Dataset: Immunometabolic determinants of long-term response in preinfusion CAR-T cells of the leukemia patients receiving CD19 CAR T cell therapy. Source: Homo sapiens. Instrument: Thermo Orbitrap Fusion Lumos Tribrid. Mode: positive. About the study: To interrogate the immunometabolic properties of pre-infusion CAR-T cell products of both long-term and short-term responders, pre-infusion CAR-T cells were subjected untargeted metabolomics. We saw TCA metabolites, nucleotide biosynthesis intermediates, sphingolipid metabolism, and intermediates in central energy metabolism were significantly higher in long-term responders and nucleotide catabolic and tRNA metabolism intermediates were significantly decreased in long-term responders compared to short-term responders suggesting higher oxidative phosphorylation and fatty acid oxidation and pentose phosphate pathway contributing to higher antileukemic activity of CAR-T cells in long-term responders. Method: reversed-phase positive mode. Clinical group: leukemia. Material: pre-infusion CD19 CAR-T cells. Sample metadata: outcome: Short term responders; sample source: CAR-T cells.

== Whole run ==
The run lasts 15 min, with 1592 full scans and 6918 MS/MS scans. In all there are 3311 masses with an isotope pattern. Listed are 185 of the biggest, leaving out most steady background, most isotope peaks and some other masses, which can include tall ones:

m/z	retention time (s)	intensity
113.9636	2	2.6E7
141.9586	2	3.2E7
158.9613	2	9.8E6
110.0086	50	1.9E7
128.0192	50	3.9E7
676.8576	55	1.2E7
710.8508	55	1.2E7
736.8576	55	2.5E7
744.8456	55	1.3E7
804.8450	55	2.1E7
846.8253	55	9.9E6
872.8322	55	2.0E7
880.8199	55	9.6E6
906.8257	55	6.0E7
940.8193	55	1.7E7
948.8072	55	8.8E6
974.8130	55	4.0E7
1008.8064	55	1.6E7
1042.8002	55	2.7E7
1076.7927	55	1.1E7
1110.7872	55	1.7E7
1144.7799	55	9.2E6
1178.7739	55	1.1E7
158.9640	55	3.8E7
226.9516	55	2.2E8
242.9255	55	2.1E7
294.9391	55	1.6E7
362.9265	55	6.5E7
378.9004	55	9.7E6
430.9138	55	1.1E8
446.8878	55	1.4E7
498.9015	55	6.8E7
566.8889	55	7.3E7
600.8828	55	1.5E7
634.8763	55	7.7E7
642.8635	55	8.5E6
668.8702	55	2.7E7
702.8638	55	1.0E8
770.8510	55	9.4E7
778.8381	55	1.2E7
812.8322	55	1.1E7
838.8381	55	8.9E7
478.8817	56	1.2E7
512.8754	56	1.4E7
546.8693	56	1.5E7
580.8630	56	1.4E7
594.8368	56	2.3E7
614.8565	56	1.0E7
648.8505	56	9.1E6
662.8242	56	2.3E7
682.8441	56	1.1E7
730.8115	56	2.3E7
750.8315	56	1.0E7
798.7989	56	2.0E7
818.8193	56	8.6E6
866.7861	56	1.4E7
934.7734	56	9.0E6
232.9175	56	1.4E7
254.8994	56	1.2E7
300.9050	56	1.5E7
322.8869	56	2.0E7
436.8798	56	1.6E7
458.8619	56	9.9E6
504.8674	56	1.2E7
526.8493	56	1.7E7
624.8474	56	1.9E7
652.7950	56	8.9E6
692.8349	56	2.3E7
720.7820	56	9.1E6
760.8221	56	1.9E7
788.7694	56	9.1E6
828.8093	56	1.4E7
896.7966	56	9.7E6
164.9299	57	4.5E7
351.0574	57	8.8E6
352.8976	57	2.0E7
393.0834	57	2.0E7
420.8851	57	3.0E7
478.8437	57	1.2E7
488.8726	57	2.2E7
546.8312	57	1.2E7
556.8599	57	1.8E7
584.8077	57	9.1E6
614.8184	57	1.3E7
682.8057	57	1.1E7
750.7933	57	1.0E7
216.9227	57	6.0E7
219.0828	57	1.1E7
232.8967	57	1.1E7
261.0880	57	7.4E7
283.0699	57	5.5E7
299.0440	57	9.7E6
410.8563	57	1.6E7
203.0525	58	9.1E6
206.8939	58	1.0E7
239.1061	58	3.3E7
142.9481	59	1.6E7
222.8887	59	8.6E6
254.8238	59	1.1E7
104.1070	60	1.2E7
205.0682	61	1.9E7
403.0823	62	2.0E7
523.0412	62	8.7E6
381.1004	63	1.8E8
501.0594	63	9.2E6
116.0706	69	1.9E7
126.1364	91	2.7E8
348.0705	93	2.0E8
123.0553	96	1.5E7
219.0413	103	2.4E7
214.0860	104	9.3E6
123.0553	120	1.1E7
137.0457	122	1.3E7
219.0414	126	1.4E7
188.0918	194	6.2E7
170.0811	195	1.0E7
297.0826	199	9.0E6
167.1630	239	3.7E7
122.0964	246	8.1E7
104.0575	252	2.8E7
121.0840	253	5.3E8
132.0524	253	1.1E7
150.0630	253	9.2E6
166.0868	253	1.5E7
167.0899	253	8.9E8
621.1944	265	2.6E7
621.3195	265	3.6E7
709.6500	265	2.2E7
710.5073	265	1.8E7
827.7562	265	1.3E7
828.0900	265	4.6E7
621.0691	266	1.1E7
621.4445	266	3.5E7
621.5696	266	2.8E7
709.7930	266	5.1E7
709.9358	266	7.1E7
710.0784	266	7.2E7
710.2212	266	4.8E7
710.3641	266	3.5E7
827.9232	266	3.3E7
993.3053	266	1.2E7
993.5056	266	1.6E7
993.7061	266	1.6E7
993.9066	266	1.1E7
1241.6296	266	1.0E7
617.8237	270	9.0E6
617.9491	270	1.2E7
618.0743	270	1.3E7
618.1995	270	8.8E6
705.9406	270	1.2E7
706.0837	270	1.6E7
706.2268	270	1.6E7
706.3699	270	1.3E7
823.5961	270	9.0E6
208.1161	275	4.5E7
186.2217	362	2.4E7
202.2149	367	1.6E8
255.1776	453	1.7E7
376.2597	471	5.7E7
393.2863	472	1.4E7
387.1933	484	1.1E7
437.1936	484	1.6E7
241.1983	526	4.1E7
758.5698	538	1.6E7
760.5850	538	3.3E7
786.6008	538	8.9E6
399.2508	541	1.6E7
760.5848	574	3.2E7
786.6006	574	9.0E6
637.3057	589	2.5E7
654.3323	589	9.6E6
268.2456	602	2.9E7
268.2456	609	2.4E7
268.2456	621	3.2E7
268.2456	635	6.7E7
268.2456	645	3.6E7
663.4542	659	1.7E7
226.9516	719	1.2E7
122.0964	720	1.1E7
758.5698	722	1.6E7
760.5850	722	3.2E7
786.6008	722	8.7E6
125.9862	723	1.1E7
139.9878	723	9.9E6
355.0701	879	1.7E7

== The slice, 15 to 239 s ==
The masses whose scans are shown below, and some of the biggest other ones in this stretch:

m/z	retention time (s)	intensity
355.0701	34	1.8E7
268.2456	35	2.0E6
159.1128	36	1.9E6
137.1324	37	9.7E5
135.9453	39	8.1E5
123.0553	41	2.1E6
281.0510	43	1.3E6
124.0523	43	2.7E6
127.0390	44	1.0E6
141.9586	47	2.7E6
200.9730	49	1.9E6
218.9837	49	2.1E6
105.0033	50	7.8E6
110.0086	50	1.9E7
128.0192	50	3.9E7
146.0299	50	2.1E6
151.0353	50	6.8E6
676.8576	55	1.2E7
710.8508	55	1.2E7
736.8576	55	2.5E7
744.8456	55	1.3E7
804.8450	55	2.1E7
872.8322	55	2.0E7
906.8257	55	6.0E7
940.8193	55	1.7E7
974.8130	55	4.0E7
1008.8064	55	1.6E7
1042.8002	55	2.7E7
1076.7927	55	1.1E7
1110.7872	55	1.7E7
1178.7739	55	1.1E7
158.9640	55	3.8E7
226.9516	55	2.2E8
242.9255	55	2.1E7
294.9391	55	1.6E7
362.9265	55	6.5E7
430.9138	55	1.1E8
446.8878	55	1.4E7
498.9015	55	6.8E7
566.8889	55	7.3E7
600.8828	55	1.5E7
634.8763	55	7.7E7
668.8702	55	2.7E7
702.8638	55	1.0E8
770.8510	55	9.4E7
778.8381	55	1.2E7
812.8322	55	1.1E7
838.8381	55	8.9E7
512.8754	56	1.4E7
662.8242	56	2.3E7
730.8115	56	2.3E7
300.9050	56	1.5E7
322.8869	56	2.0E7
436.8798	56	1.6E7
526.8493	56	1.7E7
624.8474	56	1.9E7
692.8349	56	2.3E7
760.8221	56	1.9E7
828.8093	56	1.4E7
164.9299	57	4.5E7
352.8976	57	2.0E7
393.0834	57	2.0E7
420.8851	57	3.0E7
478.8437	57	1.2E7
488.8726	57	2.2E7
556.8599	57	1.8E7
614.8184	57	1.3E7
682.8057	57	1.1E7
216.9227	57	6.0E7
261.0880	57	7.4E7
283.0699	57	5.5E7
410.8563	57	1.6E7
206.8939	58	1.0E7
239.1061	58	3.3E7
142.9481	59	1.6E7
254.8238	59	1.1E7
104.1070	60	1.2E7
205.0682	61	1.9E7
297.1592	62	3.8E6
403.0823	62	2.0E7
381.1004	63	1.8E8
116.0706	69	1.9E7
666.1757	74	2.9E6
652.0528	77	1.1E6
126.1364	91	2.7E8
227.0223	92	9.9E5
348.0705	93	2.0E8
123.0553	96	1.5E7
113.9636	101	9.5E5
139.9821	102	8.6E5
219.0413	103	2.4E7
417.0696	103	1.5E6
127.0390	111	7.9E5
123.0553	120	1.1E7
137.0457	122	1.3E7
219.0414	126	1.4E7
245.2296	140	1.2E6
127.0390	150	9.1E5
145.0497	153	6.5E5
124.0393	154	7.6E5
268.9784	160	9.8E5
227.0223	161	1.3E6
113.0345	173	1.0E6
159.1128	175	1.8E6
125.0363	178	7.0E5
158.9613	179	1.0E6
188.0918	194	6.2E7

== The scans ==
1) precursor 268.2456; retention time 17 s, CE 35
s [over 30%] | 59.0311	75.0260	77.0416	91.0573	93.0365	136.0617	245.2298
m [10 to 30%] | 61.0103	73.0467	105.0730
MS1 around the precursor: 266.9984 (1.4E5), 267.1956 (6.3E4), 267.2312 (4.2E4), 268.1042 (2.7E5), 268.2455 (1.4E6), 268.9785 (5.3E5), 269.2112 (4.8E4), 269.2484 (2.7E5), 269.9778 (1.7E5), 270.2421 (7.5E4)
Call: Unassigned.

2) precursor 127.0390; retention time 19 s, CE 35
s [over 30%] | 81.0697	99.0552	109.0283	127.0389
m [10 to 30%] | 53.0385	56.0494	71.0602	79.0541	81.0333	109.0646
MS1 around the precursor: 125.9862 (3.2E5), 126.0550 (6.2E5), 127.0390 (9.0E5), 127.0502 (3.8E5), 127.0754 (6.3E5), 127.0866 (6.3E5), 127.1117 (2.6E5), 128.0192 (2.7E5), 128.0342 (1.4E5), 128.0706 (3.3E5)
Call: The ion is C6H7O3+. The spectrum may be mixed.

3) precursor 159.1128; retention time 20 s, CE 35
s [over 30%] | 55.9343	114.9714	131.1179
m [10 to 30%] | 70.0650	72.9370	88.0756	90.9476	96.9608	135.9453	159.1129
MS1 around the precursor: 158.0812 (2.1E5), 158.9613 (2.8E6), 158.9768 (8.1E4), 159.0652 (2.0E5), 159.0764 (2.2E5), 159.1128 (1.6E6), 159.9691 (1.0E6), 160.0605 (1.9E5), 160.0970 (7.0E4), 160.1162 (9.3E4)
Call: Tentatively 4-(2-hydroxyethyl)piperazine-1-carbaldehyde, O=CN1CCN(CCO)CC1 or a related isomer (C7H14N2O2, [M+H]+). The spectrum may be mixed.

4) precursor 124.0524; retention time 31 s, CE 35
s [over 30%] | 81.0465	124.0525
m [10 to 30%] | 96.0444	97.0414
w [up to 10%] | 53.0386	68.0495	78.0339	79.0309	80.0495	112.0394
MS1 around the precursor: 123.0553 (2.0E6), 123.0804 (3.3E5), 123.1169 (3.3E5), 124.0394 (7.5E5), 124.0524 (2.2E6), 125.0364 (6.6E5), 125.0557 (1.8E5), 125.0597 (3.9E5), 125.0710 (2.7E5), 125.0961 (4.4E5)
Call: Precursor loses HCN to 97.0414, HNCO to 81.0465. By mass alone: 96.0444 C5H6NO+, 80.0495 C5H6N+, 68.0495 C4H6N+, 53.0386 C4H5+.

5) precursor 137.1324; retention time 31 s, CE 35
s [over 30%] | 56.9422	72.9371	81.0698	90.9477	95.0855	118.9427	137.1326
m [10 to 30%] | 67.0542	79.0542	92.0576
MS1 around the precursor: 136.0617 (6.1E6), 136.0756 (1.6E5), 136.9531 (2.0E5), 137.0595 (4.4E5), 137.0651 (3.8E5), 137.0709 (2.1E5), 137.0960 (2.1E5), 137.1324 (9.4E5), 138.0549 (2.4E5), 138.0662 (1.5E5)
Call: The ion is C10H17+. The spectrum may be mixed.

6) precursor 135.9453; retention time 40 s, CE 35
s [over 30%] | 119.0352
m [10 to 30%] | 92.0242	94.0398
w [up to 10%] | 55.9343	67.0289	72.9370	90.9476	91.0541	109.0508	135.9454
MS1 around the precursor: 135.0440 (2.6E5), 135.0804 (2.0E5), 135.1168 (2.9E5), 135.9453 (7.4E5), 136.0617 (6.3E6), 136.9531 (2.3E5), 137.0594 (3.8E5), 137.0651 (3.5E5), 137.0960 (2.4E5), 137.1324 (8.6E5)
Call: No annotation. The spectrum may be mixed.

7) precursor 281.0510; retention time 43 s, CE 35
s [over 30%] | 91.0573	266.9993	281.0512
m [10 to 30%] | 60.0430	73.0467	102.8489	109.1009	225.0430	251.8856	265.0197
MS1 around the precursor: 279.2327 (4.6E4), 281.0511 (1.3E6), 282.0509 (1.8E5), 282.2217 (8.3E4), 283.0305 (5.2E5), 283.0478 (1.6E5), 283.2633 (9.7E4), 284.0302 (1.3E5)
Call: Likely siloxane background ion. Estimated probability 0.95.

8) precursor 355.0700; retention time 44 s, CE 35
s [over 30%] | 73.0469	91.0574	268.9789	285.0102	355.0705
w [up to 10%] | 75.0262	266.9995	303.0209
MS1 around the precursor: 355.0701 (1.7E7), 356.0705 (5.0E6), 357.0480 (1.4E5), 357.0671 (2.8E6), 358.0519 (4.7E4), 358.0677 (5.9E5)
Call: Likely siloxane background ion. Estimated probability 0.95.

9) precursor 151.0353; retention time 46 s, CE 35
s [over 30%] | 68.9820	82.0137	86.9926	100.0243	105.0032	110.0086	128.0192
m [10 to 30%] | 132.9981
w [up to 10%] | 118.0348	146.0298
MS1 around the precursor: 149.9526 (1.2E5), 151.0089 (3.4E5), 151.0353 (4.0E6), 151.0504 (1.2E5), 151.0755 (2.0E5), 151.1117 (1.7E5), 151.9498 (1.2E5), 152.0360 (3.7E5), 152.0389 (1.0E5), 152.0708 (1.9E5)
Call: Reads as magnesium adduct ion (MgC5H7N2O2+). Estimated probability 0.79.

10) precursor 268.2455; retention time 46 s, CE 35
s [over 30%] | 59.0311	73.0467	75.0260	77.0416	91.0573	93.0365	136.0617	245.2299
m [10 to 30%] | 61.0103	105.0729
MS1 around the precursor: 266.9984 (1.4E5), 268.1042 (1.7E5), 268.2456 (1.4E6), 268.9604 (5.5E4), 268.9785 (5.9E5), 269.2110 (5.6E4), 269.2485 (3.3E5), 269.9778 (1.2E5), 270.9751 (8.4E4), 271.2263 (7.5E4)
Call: Unassigned.

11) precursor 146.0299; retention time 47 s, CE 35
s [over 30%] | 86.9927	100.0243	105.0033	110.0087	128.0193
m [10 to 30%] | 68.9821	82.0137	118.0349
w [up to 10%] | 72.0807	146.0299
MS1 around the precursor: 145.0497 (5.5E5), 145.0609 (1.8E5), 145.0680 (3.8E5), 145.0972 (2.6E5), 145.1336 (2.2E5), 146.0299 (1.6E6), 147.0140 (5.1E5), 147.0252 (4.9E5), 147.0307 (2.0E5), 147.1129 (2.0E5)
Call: Reads as magnesium adduct ion (MgC3H8NO4+). Estimated probability 0.95.

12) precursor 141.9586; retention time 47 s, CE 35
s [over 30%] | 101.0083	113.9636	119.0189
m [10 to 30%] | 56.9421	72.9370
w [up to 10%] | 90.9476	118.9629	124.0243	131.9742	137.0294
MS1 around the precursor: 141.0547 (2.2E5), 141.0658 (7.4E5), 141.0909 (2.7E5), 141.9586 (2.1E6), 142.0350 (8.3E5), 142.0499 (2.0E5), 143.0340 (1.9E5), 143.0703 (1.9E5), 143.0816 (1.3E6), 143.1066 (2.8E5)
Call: Reads as iron adduct ion (FeC3H4NO2+). Estimated probability 0.93.

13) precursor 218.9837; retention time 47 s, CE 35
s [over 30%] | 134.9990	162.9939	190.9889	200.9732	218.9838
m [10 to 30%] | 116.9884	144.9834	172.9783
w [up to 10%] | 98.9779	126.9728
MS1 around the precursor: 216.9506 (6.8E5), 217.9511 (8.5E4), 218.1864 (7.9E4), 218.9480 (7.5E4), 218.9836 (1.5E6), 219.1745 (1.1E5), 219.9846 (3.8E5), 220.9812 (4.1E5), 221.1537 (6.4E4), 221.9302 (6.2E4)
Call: Precursor loses H2O to 200.9732, CO to 190.9889, CH2O2 to 172.9783, C2H2O3 to 144.9834.

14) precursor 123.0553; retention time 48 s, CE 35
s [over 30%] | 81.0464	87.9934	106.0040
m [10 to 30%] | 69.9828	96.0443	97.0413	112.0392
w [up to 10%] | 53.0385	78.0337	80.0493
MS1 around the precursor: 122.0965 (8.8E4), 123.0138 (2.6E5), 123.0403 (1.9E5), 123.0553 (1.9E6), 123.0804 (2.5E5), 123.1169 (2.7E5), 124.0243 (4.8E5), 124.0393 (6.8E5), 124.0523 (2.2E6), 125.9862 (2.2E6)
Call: Tentative composition C6H7N2O+. Much of the strong signal is not assigned to this ion.

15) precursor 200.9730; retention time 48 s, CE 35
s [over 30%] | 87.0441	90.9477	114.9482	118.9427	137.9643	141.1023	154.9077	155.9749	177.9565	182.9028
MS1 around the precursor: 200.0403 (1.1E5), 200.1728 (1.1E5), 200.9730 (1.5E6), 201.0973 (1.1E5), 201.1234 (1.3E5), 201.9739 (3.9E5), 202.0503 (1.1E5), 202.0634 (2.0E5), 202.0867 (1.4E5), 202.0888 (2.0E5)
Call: Not annotated.

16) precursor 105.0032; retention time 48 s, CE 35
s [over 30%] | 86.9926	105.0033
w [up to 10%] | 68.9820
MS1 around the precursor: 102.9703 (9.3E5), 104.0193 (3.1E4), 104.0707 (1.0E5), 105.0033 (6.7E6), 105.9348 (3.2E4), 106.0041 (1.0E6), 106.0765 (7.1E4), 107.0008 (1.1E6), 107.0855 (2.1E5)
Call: Reads as magnesium adduct ion (MgCH5O4+). Estimated probability 0.92.

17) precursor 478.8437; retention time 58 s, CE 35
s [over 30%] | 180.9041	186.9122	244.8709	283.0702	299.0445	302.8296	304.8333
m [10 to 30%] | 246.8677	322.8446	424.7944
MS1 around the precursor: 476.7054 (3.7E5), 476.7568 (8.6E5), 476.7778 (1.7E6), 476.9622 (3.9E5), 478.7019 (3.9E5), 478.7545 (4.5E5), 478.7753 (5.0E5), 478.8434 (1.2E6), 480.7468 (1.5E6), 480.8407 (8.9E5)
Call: Likely inorganic or metal-containing ion. Estimated probability 0.80. The spectrum may be mixed.

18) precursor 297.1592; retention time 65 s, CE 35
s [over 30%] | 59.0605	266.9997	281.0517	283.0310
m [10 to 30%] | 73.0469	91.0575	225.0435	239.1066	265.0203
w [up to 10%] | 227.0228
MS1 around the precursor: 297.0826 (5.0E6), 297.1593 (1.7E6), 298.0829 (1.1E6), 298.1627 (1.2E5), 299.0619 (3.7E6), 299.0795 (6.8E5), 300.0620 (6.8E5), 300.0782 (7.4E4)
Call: Likely siloxane background ion. Estimated probability 0.95. The spectrum may be mixed.

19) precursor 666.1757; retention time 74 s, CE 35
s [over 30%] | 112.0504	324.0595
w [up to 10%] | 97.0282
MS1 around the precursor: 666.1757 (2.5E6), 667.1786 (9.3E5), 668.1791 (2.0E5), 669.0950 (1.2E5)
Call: By mass alone: 112.0504 C4H6N3O+. Candidate ion formulas, none certain: C24H28N9O14+ 0.13.

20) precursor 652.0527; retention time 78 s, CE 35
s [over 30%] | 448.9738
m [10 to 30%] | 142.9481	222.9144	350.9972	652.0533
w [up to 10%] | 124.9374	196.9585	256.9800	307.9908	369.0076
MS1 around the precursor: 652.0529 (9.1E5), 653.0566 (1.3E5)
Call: Likely inorganic or metal-containing ion. Estimated probability 0.80.

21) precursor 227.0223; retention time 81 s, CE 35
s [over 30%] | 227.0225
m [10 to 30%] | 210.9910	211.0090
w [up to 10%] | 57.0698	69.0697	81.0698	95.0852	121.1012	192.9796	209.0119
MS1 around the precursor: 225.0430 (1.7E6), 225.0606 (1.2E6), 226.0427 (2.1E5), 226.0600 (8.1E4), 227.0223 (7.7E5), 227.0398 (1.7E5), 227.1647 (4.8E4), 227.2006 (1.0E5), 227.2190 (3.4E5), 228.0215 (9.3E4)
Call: Precursor loses H2O to 209.0119. By mass alone: 69.0697 C5H9+, 57.0698 C4H9+.

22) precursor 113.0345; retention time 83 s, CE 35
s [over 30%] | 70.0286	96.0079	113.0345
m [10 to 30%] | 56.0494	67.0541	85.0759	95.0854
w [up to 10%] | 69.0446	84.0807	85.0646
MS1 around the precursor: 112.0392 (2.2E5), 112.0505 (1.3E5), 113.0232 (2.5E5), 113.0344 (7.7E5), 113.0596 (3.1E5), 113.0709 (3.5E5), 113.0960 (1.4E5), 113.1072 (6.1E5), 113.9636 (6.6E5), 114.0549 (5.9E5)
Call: [M+H]+ of C4H4N2O2; best candidate, uncertain: Uracil, O=c1cc[nH]c(=O)[nH]1. Estimated probability 0.63. The spectrum may be mixed.
Structure candidates for C4H4N2O2 [M+H]+, most likely first:
Uracil, O=c1cc[nH]c(=O)[nH]1, p=63%
none of these, p=37%
Fragment ions:
69.0446: C3H5N2+ (loss of CO2)
70.0286: C3H4NO+ (loss of HNCO)
96.0079: C4H2NO2+ (loss of NH3)
113.0345: precursor

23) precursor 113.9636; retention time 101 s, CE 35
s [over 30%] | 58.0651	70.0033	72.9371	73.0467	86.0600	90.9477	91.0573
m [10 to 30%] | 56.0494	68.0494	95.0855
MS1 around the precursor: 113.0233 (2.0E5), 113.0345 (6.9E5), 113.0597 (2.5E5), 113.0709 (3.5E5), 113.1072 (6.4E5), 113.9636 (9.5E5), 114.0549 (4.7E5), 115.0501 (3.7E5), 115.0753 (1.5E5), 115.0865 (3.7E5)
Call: Unassigned. The spectrum may be mixed.

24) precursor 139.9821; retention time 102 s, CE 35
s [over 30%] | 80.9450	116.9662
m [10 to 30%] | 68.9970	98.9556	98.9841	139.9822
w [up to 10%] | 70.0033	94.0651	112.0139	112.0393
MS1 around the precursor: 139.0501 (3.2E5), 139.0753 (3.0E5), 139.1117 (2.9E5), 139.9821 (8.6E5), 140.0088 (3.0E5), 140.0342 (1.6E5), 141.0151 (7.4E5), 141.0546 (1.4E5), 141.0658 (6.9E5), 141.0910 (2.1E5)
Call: Likely inorganic or metal-containing ion. Estimated probability 0.80. The spectrum may be mixed.

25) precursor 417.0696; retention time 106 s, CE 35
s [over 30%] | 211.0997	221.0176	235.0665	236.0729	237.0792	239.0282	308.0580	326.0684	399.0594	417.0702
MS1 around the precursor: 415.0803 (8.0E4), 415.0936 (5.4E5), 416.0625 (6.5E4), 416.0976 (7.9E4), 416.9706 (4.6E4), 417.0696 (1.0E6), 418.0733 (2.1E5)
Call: Precursor loses H2O to 399.0594.

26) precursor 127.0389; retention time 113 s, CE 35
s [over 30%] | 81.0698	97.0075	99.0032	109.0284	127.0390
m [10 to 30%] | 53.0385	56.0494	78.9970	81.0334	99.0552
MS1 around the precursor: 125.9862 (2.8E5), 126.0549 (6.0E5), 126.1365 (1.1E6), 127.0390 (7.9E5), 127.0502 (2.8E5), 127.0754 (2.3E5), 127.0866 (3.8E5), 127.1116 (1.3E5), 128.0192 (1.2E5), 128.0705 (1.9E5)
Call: The ion is C6H7O3+. The spectrum may be mixed.

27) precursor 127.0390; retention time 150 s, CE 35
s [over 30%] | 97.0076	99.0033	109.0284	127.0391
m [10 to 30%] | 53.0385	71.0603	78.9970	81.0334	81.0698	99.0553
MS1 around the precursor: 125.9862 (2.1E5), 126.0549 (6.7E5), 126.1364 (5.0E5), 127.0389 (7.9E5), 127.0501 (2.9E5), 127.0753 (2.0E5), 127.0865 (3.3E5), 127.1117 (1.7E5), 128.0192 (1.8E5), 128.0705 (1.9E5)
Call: The ion is C6H7O3+. The spectrum may be mixed.

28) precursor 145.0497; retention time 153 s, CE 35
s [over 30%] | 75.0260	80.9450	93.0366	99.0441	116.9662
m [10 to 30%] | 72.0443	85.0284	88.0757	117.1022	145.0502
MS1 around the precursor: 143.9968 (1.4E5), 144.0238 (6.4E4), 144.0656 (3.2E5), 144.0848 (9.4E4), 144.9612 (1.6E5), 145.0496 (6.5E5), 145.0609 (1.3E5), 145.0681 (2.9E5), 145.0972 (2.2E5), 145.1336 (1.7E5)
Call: Precursor loses CH2O2 to 99.0441. By mass alone: 99.0441 C5H7O2+, 85.0284 C4H5O2+, 72.0443 C3H6NO+. The spectrum may be mixed.

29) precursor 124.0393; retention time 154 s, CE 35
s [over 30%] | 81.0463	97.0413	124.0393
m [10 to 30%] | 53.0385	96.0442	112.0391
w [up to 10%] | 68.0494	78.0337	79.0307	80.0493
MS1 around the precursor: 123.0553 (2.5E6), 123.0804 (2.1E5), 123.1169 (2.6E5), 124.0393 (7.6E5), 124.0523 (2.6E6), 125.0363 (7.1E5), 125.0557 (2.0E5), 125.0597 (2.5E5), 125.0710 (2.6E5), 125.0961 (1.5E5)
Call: Ion C6H6NO2+, likely [M+H]+ of C6H5NO2; structure open. The spectrum may be mixed.

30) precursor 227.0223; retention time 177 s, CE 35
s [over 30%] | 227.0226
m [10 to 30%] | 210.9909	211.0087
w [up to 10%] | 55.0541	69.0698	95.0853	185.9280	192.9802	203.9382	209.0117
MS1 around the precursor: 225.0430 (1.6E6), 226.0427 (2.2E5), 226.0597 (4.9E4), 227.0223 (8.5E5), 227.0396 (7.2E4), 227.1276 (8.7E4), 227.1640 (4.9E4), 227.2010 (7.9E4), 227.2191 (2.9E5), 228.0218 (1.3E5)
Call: Precursor loses H2O to 209.0117. By mass alone: 69.0698 C5H9+, 55.0541 C4H7+.

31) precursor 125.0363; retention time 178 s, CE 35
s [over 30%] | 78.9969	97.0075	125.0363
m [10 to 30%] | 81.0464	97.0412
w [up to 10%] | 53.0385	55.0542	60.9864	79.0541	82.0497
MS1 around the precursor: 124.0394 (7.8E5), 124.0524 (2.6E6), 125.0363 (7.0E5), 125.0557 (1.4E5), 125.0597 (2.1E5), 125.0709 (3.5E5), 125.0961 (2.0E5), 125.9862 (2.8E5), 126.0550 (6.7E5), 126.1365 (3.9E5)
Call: Tentative composition C8H6Na+. Another ion of the same compound would help confirm this. The spectrum may be mixed.

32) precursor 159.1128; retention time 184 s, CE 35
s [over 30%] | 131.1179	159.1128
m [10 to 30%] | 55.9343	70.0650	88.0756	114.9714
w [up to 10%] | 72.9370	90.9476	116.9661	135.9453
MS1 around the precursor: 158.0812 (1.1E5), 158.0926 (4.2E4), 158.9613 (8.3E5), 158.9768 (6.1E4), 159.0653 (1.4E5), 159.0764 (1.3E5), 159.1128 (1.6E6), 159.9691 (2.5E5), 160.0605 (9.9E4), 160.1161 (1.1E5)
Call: Tentatively 4-(2-hydroxyethyl)piperazine-1-carbaldehyde, O=CN1CCN(CCO)CC1 or a related isomer (C7H14N2O2, [M+H]+). Estimated probability 0.52.
Structure candidates for C7H14N2O2 [M+H]+, most likely first:
4-(2-hydroxyethyl)piperazine-1-carbaldehyde, O=CN1CCN(CCO)CC1, p=42%
2-(2-hydroxyethyl)piperazine-1-carbaldehyde, O=CN1CCNCC1CCO, p=3%
none of these, p=55%
Fragment ions:
70.0650: C4H8N+ (loss of C3H7NO2)
88.0756: C4H10NO+ (loss of C3H5NO)
131.1179: C6H15N2O+ (loss of CO)
159.1128: precursor

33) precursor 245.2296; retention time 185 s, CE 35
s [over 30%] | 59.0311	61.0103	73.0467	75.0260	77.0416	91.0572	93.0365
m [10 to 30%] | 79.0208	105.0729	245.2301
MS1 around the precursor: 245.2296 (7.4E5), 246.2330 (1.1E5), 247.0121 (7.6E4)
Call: Not annotated.

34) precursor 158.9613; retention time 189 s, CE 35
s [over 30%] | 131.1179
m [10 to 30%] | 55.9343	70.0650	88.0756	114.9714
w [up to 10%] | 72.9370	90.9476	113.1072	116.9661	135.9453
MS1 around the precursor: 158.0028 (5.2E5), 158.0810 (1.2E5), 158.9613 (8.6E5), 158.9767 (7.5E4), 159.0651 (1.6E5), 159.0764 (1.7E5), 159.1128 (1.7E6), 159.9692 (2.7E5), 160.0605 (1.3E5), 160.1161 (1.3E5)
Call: Likely salt cluster ion. Estimated probability 0.97. The spectrum may be mixed.

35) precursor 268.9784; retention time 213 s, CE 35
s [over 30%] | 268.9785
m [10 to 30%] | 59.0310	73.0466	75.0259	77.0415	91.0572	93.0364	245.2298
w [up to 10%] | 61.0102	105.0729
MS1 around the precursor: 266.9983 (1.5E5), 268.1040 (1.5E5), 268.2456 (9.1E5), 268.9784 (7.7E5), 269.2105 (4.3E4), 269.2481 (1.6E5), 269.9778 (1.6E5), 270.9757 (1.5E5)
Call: Unassigned. The spectrum may be mixed.

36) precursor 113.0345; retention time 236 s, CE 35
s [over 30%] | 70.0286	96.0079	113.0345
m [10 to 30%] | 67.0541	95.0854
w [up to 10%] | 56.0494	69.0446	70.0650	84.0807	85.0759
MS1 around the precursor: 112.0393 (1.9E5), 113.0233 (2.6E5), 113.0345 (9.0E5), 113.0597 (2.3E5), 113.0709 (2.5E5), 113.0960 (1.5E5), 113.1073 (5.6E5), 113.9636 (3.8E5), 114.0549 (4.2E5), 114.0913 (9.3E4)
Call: [M+H]+ of C4H4N2O2; best candidate, uncertain: Uracil, O=c1cc[nH]c(=O)[nH]1. Estimated probability 0.65. Class: Diazines. The spectrum may be mixed.
Structure candidates for C4H4N2O2 [M+H]+, most likely first:
Uracil, O=c1cc[nH]c(=O)[nH]1, p=65%
none of these, p=35%
Fragment ions:
69.0446: C3H5N2+ (loss of CO2)
70.0286: C3H4NO+ (loss of HNCO)
96.0079: C4H2NO2+ (loss of NH3)
113.0345: precursor

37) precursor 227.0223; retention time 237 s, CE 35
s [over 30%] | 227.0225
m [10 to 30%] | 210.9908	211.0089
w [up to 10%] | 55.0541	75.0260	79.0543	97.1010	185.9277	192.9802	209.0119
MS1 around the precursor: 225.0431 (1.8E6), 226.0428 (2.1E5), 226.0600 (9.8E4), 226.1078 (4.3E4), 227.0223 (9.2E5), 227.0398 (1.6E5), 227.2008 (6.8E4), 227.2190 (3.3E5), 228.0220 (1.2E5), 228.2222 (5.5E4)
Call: Precursor loses H2O to 209.0119. By mass alone: 79.0543 C6H7+, 55.0541 C4H7+.

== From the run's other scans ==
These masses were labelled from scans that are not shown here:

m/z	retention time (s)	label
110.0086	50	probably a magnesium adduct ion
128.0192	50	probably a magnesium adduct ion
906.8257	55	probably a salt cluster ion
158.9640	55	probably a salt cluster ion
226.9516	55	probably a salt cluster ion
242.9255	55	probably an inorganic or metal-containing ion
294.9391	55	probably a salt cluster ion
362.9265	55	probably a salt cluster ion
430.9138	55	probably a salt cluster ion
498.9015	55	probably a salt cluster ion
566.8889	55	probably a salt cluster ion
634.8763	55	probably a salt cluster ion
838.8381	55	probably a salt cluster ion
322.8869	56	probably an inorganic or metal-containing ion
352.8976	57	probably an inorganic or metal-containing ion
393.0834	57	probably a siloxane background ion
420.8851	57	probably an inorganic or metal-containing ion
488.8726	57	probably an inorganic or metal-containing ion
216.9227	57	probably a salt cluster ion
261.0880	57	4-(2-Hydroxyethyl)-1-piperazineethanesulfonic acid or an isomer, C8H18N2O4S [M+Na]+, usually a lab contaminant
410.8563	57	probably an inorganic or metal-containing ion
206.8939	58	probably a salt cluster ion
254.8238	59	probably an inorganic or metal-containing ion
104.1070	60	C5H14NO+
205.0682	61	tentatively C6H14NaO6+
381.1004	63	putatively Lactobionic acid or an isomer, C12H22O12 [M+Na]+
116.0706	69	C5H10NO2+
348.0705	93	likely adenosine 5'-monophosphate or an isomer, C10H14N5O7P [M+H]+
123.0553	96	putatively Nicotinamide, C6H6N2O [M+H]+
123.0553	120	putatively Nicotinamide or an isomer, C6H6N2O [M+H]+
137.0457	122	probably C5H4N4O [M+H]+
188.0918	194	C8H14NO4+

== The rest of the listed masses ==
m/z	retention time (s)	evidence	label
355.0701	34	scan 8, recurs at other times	probably a siloxane background ion (perhaps background, or a peak's tail)
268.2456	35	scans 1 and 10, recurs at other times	no label (perhaps background, or a peak's tail)
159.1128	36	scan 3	tentatively 4-(2-hydroxyethyl)piperazine-1-carbaldehyde or an isomer, C7H14N2O2 [M+H]+ (the spectrum may be mixed), usually a lab contaminant
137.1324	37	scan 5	probably C10H17+ (the spectrum may be mixed)
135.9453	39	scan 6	no label
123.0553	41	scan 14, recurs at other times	tentatively C6H7N2O+ (the spectrum may be mixed) (perhaps background, or a peak's tail)
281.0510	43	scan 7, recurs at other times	probably a siloxane background ion (perhaps background, or a peak's tail)
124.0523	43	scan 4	no label
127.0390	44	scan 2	probably C6H7O3+ (the spectrum may be mixed)
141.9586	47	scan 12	probably an iron adduct ion
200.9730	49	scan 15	no label
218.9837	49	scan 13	no label
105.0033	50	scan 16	probably a magnesium adduct ion
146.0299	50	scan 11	probably a magnesium adduct ion
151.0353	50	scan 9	probably a magnesium adduct ion
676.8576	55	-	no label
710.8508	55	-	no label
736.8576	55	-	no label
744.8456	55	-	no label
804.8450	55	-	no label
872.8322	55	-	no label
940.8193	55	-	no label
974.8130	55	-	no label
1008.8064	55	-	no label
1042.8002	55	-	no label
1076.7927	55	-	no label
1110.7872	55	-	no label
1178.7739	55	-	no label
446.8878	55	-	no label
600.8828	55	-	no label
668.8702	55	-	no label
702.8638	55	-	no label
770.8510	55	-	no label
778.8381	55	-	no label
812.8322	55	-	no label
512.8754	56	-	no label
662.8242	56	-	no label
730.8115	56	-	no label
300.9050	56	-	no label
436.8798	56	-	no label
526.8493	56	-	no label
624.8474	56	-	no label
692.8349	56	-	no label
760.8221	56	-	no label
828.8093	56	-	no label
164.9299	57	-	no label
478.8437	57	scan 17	probably an inorganic or metal-containing ion
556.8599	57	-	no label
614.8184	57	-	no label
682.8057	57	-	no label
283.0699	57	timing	probably [M+2Na-H]+ of the molecule that gives 261.0880 (C8H18N2O4S), usually a lab contaminant
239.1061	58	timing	probably [M+H]+ of the molecule that gives 261.0880 (C8H18N2O4S), usually a lab contaminant
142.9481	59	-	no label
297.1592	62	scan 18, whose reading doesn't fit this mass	no label
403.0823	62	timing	probably [M+2Na-H]+ of the molecule that gives 381.1004 (putatively Lactobionic acid or an isomer)
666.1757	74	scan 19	no label
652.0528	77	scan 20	probably an inorganic or metal-containing ion
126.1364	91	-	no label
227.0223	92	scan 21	no label
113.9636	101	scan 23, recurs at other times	no label (perhaps background, or a peak's tail)
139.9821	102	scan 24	probably an inorganic or metal-containing ion
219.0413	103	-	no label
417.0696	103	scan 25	no label
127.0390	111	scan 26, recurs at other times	probably C6H7O3+ (the spectrum may be mixed) (perhaps background, or a peak's tail)
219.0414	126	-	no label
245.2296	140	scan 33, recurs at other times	no label (perhaps background, or a peak's tail)
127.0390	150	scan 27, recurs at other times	probably C6H7O3+ (the spectrum may be mixed) (perhaps background, or a peak's tail)
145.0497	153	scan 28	no label
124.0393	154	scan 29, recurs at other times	probably C6H5NO2 [M+H]+ (the spectrum may be mixed) (perhaps background, or a peak's tail)
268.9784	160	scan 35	no label
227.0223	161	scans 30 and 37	no label
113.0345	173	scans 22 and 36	tentatively Uracil, C4H4N2O2 [M+H]+ (the spectrum may be mixed)
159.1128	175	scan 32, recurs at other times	tentatively 4-(2-hydroxyethyl)piperazine-1-carbaldehyde or an isomer, C7H14N2O2 [M+H]+, usually a lab contaminant (perhaps background, or a peak's tail)
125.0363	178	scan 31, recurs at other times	tentatively C8H6Na+ (the spectrum may be mixed) (perhaps background, or a peak's tail)
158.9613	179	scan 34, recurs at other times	probably a salt cluster ion (perhaps background, or a peak's tail)

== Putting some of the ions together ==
- At 57 s, 3 masses probably come from one molecule, 4-(2-Hydroxyethyl)-1-piperazineethanesulfonic acid or an isomer (C8H18N2O4S), usually a lab contaminant: 261.0880 [M+Na]+, 239.1061 [M+H]+ and 283.0699 [M+2Na-H]+.
- At 63 s, 2 masses probably come from one molecule, putatively Lactobionic acid or an isomer (C12H22O12): 381.1004 [M+Na]+ and 403.0823 [M+2Na-H]+.